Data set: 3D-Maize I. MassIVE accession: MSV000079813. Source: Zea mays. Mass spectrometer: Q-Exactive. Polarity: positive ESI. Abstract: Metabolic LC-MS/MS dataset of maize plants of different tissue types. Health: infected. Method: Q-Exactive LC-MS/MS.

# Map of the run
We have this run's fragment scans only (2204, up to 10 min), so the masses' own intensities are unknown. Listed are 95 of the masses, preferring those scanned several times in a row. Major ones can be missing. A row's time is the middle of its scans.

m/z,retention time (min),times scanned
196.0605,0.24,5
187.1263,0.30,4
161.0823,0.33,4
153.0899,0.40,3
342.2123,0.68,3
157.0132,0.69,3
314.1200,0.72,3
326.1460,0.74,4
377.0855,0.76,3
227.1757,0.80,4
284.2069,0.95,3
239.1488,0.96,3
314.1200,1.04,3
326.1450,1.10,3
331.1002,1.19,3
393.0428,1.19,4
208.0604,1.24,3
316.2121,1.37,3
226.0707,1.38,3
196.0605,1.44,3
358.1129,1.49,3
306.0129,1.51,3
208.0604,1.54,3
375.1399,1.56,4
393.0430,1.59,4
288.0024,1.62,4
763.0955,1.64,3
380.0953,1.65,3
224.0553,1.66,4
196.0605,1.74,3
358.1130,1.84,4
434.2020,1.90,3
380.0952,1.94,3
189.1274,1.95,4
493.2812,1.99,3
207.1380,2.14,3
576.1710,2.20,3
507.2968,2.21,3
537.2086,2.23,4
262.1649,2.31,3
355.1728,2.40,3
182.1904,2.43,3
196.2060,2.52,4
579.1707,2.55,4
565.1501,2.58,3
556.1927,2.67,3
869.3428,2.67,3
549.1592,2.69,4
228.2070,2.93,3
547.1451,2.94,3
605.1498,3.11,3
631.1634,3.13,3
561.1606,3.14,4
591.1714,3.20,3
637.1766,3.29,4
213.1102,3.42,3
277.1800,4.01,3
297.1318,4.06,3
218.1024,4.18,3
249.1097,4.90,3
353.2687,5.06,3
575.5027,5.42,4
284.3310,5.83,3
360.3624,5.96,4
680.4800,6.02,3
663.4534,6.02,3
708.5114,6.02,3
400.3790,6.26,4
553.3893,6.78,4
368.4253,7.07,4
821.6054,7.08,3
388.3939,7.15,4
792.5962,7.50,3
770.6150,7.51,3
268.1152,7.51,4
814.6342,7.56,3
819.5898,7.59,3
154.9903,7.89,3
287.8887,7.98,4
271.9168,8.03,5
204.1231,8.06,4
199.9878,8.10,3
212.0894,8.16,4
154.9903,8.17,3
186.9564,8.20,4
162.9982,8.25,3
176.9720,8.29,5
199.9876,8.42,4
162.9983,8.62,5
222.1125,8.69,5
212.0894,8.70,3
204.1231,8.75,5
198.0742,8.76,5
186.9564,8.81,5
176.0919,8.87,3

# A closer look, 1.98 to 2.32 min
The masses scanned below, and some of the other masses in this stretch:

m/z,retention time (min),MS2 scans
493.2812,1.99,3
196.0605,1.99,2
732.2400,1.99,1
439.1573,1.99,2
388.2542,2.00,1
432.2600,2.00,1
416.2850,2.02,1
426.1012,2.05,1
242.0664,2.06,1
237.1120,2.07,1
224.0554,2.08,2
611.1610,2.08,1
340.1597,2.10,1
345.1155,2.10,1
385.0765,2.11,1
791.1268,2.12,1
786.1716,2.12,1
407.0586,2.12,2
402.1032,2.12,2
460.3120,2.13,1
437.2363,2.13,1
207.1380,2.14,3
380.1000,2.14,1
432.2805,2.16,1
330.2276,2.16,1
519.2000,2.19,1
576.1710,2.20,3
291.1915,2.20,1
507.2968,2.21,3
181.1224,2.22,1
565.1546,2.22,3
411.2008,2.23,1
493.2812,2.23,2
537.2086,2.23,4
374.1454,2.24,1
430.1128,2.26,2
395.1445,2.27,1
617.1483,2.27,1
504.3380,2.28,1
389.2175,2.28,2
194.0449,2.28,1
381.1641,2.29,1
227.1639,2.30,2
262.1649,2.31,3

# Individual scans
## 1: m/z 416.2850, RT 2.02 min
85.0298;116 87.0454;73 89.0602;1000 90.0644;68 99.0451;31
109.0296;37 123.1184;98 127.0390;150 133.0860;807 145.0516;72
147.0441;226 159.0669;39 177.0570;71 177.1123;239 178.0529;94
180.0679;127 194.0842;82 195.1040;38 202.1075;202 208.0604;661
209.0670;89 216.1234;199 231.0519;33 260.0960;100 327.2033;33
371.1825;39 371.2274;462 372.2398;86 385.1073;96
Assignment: Best ion formula, uncertain: C18H42NO9+. Estimated probability 0.82. Likely class: Organooxygen compounds. This scan alone may not settle the call.
Peak assignments:
- m/z 89.0602 C4H9O2+
- m/z 127.0390 C6H7O3+
- m/z 133.0860 C6H13O3+
- m/z 147.0441 C9H7O2+
- m/z 177.1123 C8H17O4+
- m/z 202.1075 C9H16NO4+
- m/z 216.1234 C10H18NO4+
- m/z 371.2274 C16H35O9+ (C2H7N lost)

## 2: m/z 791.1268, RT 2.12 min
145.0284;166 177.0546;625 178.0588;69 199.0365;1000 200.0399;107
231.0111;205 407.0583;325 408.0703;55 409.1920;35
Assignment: Best ion formula, uncertain: C32H32NaO22+. Estimated probability 0.80.
Peak assignments:
- m/z 145.0284 C9H5O2+
- m/z 177.0546 C10H9O3+
- m/z 199.0365 C10H8NaO3+
- m/z 231.0111 C6H8NaO8+
- m/z 407.0583 C16H16NaO11+

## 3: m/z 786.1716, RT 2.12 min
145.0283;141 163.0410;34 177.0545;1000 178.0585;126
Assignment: Best ion formula, uncertain: C32H36NO22+. This ion alone may not settle the call. Estimated probability 0.66.
Peak assignments:
- m/z 145.0283 C9H5O2+
- m/z 177.0545 C10H9O3+

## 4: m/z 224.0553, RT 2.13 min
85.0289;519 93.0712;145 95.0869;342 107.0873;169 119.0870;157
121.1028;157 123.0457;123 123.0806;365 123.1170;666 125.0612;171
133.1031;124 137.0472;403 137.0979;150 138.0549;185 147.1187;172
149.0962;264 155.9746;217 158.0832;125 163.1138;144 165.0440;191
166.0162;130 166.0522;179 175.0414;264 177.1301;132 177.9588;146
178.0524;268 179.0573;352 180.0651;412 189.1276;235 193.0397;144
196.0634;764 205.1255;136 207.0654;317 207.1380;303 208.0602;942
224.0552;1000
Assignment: The ion is C10H10NO5+. This scan alone may not settle the call. Some main peaks are unassigned, so the spectrum may be mixed.

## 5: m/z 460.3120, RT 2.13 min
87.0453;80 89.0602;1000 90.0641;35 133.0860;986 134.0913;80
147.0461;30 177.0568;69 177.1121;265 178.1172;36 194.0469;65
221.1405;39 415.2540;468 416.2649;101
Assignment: [M+NH4]+ of C20H42O10; best candidate, uncertain: PEG-10EO, CCOCCOCCOCCOCCOCCOCCOCCOCCOCCO. Estimated probability 0.54. Likely class: Organooxygen compounds.
Ranked candidates for C20H42O10 [M+NH4]+:
- PEG-10EO, CCOCCOCCOCCOCCOCCOCCOCCOCCOCCO: 0.54
- other: 0.46
Peak assignments:
- m/z 89.0602 C4H9O2+
- m/z 133.0860 C6H13O3+
- m/z 177.1121 C8H17O4+
- m/z 415.2540 C18H39O10+ (C2H7N lost)

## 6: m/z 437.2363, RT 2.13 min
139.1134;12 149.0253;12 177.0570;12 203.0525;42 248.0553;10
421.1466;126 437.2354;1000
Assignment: The ion is C18H38NaO10+. This ion alone may not settle the call.

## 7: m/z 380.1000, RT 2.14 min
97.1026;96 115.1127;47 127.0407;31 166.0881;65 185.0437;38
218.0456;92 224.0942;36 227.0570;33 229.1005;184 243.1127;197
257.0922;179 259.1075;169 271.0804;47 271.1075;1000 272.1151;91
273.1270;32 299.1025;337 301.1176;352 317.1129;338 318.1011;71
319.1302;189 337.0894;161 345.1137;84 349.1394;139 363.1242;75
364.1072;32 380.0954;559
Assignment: Tentative formulas, best first: C16H19N3O6P+, score 0.15.

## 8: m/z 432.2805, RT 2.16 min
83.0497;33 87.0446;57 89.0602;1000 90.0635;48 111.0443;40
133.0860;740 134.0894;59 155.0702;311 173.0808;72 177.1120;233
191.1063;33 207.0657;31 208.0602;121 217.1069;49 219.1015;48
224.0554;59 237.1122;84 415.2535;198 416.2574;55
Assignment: Likely Nonaethylene glycol, OCCOCCOCCOCCOCCOCCOCCOCCOCCO (C18H38O10, [M+NH4]+). Estimated probability 0.84. Likely class: Organooxygen compounds.
Ranked candidates for C18H38O10 [M+NH4]+:
- Nonaethylene glycol, OCCOCCOCCOCCOCCOCCOCCOCCOCCO: 0.84
- other: 0.16
Peak assignments:
- m/z 87.0446 C4H7O2+
- m/z 89.0602 C4H9O2+ (*CCOCCO)
- m/z 133.0860 C6H13O3+ (*CCOCCOCCO)
- m/z 155.0702 C8H11O3+
- m/z 173.0808 C8H13O4+
- m/z 177.1120 C8H17O4+ (*CCOCCOCCOCCO)
- m/z 217.1069 C10H17O5+
- m/z 219.1015 C13H15O3+
- m/z 237.1122 C13H17O4+
- m/z 415.2535 C18H39O10+ (NH3 lost)

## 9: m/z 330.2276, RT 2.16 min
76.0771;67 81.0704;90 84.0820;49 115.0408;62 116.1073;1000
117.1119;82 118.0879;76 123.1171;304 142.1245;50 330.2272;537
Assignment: Tentative formulas, best first: C17H32NO5+, score 0.52. If right, neutral C17H31NO5, [M+H]+. Under C17H32NO5+: fragments: 123.1171 C9H15+, 116.1073 C6H14NO+, 81.0704 C6H9+.

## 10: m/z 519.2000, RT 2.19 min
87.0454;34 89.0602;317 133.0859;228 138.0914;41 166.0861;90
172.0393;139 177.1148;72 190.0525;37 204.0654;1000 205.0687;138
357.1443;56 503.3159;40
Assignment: Best ion formula, uncertain: C25H31N2O10+. This ion alone may not settle the call. Estimated probability 0.56.
Peak assignments:
- m/z 89.0602 C4H9O2+
- m/z 133.0859 C6H13O3+
- m/z 138.0914 C8H12NO+
- m/z 166.0861 C9H12NO2+
- m/z 172.0393 C10H6NO2+
- m/z 204.0654 C11H10NO3+
- m/z 357.1443 C19H21N2O5+ (C6H10O5 lost)

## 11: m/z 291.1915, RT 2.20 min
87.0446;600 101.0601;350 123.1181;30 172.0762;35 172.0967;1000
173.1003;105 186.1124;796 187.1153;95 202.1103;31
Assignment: Tentative formulas, best first: C13H27N2O5+, score 0.67. If right, neutral C13H26N2O5, [M+H]+. Under C13H27N2O5+: fragments: 186.1124 C9H16NO3+, 172.0967 C8H14NO3+, 101.0601 C5H9O2+, 87.0446 C4H7O2+.

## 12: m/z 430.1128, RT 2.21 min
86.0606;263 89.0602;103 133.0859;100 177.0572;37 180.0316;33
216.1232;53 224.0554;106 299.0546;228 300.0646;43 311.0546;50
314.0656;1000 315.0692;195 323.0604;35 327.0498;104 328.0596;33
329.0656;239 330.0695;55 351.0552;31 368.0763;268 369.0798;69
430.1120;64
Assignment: Tentative formulas, best first: C22H21FNO5S+, score 0.30. Fragments with one fitting formula: 89.0602 C4H9O2+, 86.0606 C4H8NO+.

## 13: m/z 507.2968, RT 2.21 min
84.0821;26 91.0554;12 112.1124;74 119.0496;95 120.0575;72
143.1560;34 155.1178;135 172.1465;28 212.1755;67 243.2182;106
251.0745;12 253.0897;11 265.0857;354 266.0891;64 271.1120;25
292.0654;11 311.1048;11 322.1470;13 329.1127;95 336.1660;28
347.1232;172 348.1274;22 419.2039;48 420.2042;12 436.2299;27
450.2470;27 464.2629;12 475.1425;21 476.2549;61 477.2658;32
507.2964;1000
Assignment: Losses from the precursor: CH5N to 476.2549. Fragments with one fitting formula: 112.1124 C7H14N+.

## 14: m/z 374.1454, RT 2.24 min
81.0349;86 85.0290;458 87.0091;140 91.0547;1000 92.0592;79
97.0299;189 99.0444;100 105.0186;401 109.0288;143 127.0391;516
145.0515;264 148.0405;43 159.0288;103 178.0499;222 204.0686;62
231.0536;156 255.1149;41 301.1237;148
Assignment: Best ion formula, uncertain: C16H24NO9+. Estimated probability 0.84.
Peak assignments:
- m/z 85.0290 C4H5O2+
- m/z 91.0547 C7H7+
- m/z 99.0444 C5H7O2+
- m/z 105.0186 C3H5O4+
- m/z 109.0288 C6H5O2+
- m/z 127.0391 C6H7O3+
- m/z 159.0288 C6H7O5+
- m/z 178.0499 C9H8NO3+ (C7H16O6 lost)

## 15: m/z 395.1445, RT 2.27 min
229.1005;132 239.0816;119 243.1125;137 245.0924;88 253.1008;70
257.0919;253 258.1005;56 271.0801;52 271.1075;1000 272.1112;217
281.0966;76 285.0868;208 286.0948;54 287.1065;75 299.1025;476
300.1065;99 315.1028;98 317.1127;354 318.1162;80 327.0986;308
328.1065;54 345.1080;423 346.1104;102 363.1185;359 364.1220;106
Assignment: Likely formula C18H22N2O8 ([M+H]+, ion C18H23N2O8+). Estimated probability 0.77.
Peak assignments:
- m/z 243.1125 C14H15N2O2+ (C4H8O6 lost)
- m/z 245.0924 C13H13N2O3+ (C5H10O5 lost)
- m/z 257.0919 C14H13N2O3+ (C4H10O5 lost)
- m/z 271.1075 C15H15N2O3+ (C3H8O5 lost)
- m/z 285.0868 C15H13N2O4+
- m/z 299.1025 C16H15N2O4+
- m/z 317.1127 C16H17N2O5+ (C2H6O3 lost)
- m/z 327.0986 C17H15N2O5+
- m/z 345.1080 C17H17N2O6+
- m/z 363.1185 C17H19N2O7+ (CH4O lost)

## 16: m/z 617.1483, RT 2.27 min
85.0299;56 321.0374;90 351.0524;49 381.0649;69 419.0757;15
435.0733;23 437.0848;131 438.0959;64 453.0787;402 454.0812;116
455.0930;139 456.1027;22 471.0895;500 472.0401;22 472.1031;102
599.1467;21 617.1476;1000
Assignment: [M+Na]+ of C27H30O15; probably 2''-O-rhamnosylisoorietin, CC1OC(OC2C(c3c(O)cc4oc(-c5ccc(O)c(O)c5)cc(=O)c4c3O)OC(CO)C(O)C2O)C(O)C(O)C1O or a near isomer. Estimated probability 0.85.
Ranked candidates for C27H30O15 [M+Na]+:
- 2''-O-rhamnosylisoorietin, CC1OC(OC2C(c3c(O)cc4oc(-c5ccc(O)c(O)c5)cc(=O)c4c3O)OC(CO)C(O)C2O)C(O)C(O)C1O: 0.25
- Orientin 2''-O-rhamnoside, CC1OC(OC2C(c3c(O)cc(O)c4c(=O)cc(-c5ccc(O)c(O)c5)oc34)OC(CO)C(O)C2O)C(O)C(O)C1O: 0.06
- CC1OC(OC2C(c3c(O)cc(O)c4c(=O)c(O)c(-c5ccc(O)cc5)oc34)OC(CO)C(O)C2O)C(O)C(O)C1O: 0.03
- other: 0.66
Peak assignments:
- m/z 321.0374 C16H10NaO6+
- m/z 351.0524 C10H16NaO12+
- m/z 381.0649 C11H18NaO13+
- m/z 435.0733 C14H20NaO14+ (C13H10O lost)
- m/z 437.0848 C21H18NaO9+ (C6H12O6 lost)
- m/z 453.0787 C21H18NaO10+ (C6H12O5 lost)
- m/z 471.0895 C21H20NaO11+ (C6H10O4 lost)
- m/z 617.1476 precursor

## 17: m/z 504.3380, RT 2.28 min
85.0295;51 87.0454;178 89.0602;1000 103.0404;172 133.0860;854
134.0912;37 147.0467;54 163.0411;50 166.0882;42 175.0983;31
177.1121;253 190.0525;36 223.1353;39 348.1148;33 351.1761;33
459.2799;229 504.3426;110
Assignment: [M+NH4]+ of C22H46O11; best candidate, uncertain: CCOCCOCCOCCOCCOCCOCCOCCOCCOCCOCCO. Estimated probability 0.62. Likely class: Organooxygen compounds.
Ranked candidates for C22H46O11 [M+NH4]+:
- CCOCCOCCOCCOCCOCCOCCOCCOCCOCCOCCO: 0.62
- OCCOCCOCCOCCOCCCCOCCOCCOCCOCCOCCO: 0.03
- other: 0.35
Peak assignments:
- m/z 85.0295 C4H5O2+
- m/z 89.0602 C4H9O2+
- m/z 133.0860 C6H13O3+
- m/z 177.1121 C8H17O4+
- m/z 459.2799 C20H43O11+ (C2H7N lost)
- m/z 504.3426 precursor

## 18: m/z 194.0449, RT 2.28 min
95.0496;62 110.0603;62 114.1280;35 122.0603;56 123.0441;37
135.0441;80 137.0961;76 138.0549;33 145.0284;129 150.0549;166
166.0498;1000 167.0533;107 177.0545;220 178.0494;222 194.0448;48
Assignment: The ion is C9H8NO4+. Estimated probability 1.00.
Peak assignments:
- m/z 95.0496 C6H7O+ (C3HNO3 lost)
- m/z 110.0603 C6H8NO+ (C3O3 lost)
- m/z 122.0603 C7H8NO+ (C2O3 lost)
- m/z 135.0441 C8H7O2+ (CHNO2 lost)
- m/z 150.0549 C8H8NO2+ (CO2 lost)
- m/z 166.0498 C8H8NO3+ (CO lost)
- m/z 194.0448 precursor

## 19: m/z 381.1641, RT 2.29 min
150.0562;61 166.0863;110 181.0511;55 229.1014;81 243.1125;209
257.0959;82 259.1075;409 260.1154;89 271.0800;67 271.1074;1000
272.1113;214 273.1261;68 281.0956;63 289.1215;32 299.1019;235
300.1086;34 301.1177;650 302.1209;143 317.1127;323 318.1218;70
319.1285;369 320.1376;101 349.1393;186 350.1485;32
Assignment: Best ion formula, uncertain: C18H25N2O7+. Estimated probability 0.59.
Peak assignments:
- m/z 150.0562 C8H8NO2+
- m/z 166.0863 C9H12NO2+
- m/z 243.1125 C14H15N2O2+ (C4H10O5 lost)
- m/z 259.1075 C14H15N2O3+ (C4H10O4 lost)
- m/z 271.1074 C15H15N2O3+
- m/z 299.1019 C16H15N2O4+
- m/z 301.1177 C16H17N2O4+
- m/z 317.1127 C16H17N2O5+
- m/z 319.1285 C16H19N2O5+ (C2H6O2 lost)
- m/z 320.1376 C16H20N2O5+•
- m/z 349.1393 C17H21N2O6+ (CH4O lost)

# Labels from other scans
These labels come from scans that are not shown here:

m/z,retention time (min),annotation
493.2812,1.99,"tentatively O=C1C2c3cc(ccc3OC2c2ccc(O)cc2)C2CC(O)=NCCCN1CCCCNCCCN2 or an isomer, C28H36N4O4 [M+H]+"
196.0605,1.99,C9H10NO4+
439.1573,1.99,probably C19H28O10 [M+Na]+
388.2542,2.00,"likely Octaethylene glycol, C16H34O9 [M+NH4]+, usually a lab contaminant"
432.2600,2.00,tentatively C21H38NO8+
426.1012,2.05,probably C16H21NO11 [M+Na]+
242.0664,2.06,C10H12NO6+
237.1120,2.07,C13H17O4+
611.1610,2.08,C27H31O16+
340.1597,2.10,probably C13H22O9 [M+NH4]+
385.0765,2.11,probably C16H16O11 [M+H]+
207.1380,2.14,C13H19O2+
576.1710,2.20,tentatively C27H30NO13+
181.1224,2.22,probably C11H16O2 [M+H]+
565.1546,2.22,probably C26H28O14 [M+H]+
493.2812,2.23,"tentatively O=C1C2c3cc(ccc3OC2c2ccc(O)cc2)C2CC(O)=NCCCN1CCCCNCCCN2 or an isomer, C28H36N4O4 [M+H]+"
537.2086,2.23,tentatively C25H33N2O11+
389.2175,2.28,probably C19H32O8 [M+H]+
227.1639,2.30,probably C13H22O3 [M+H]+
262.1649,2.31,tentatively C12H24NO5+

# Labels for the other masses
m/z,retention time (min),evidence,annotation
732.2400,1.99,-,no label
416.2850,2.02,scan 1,tentatively C18H42NO9+
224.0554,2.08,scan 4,probably C10H10NO5+ (the spectrum may be mixed)
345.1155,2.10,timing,probably [M+Na]+ of the molecule that gives 340.1597 (C13H22O9)
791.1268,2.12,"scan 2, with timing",probably [2M+Na]+ of the molecule that gives 385.0765 (C16H16O11)
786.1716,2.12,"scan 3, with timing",probably [2M+NH4]+ of the molecule that gives 385.0765 (C16H16O11)
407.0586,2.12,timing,probably [M+Na]+ of the molecule that gives 385.0765 (C16H16O11)
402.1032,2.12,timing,probably [M+NH4]+ of the molecule that gives 385.0765 (C16H16O11)
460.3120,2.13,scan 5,"tentatively PEG-10EO, C20H42O10 [M+NH4]+, usually a lab contaminant"
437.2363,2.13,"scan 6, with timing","probably [M+Na]+ of the molecule that gives 432.2805 (likely Nonaethylene glycol), usually a lab contaminant"
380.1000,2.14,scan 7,no label
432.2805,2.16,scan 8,"likely Nonaethylene glycol, C18H38O10 [M+NH4]+, usually a lab contaminant"
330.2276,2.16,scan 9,no label
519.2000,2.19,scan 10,tentatively C25H31N2O10+
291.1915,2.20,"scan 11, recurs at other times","no label (perhaps background, or a peak's tail)"
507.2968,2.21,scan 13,no label
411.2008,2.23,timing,probably [M+Na]+ of the molecule that gives 389.2175 (C19H32O8)
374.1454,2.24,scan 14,tentatively C16H24NO9+
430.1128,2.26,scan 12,no label
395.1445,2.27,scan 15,probably C18H22N2O8 [M+H]+
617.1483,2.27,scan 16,"likely 2''-O-rhamnosylisoorietin or an isomer, C27H30O15 [M+Na]+"
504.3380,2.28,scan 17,"tentatively CCOCCOCCOCCOCCOCCOCCOCCOCCOCCOCCO, C22H46O11 [M+NH4]+, usually a lab contaminant"
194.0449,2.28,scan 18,C9H8NO4+
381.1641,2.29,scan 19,tentatively C18H25N2O7+

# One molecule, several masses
- At 2.10 min, 2 masses probably come from one molecule, C13H22O9: 340.1597 [M+NH4]+ and 345.1155 [M+Na]+.
- At 2.11 min, 5 masses probably come from one molecule, C16H16O11: 385.0765 [M+H]+, 407.0586 [M+Na]+, 402.1032 [M+NH4]+, 791.1268 [2M+Na]+ and 786.1716 [2M+NH4]+.
- At 2.16 min, 2 masses probably come from one molecule, likely Nonaethylene glycol (C18H38O10), usually a lab contaminant: 432.2805 [M+NH4]+ and 437.2363 [M+Na]+.
- At 2.28 min, 2 masses probably come from one molecule, C19H32O8: 389.2175 [M+H]+ and 411.2008 [M+Na]+.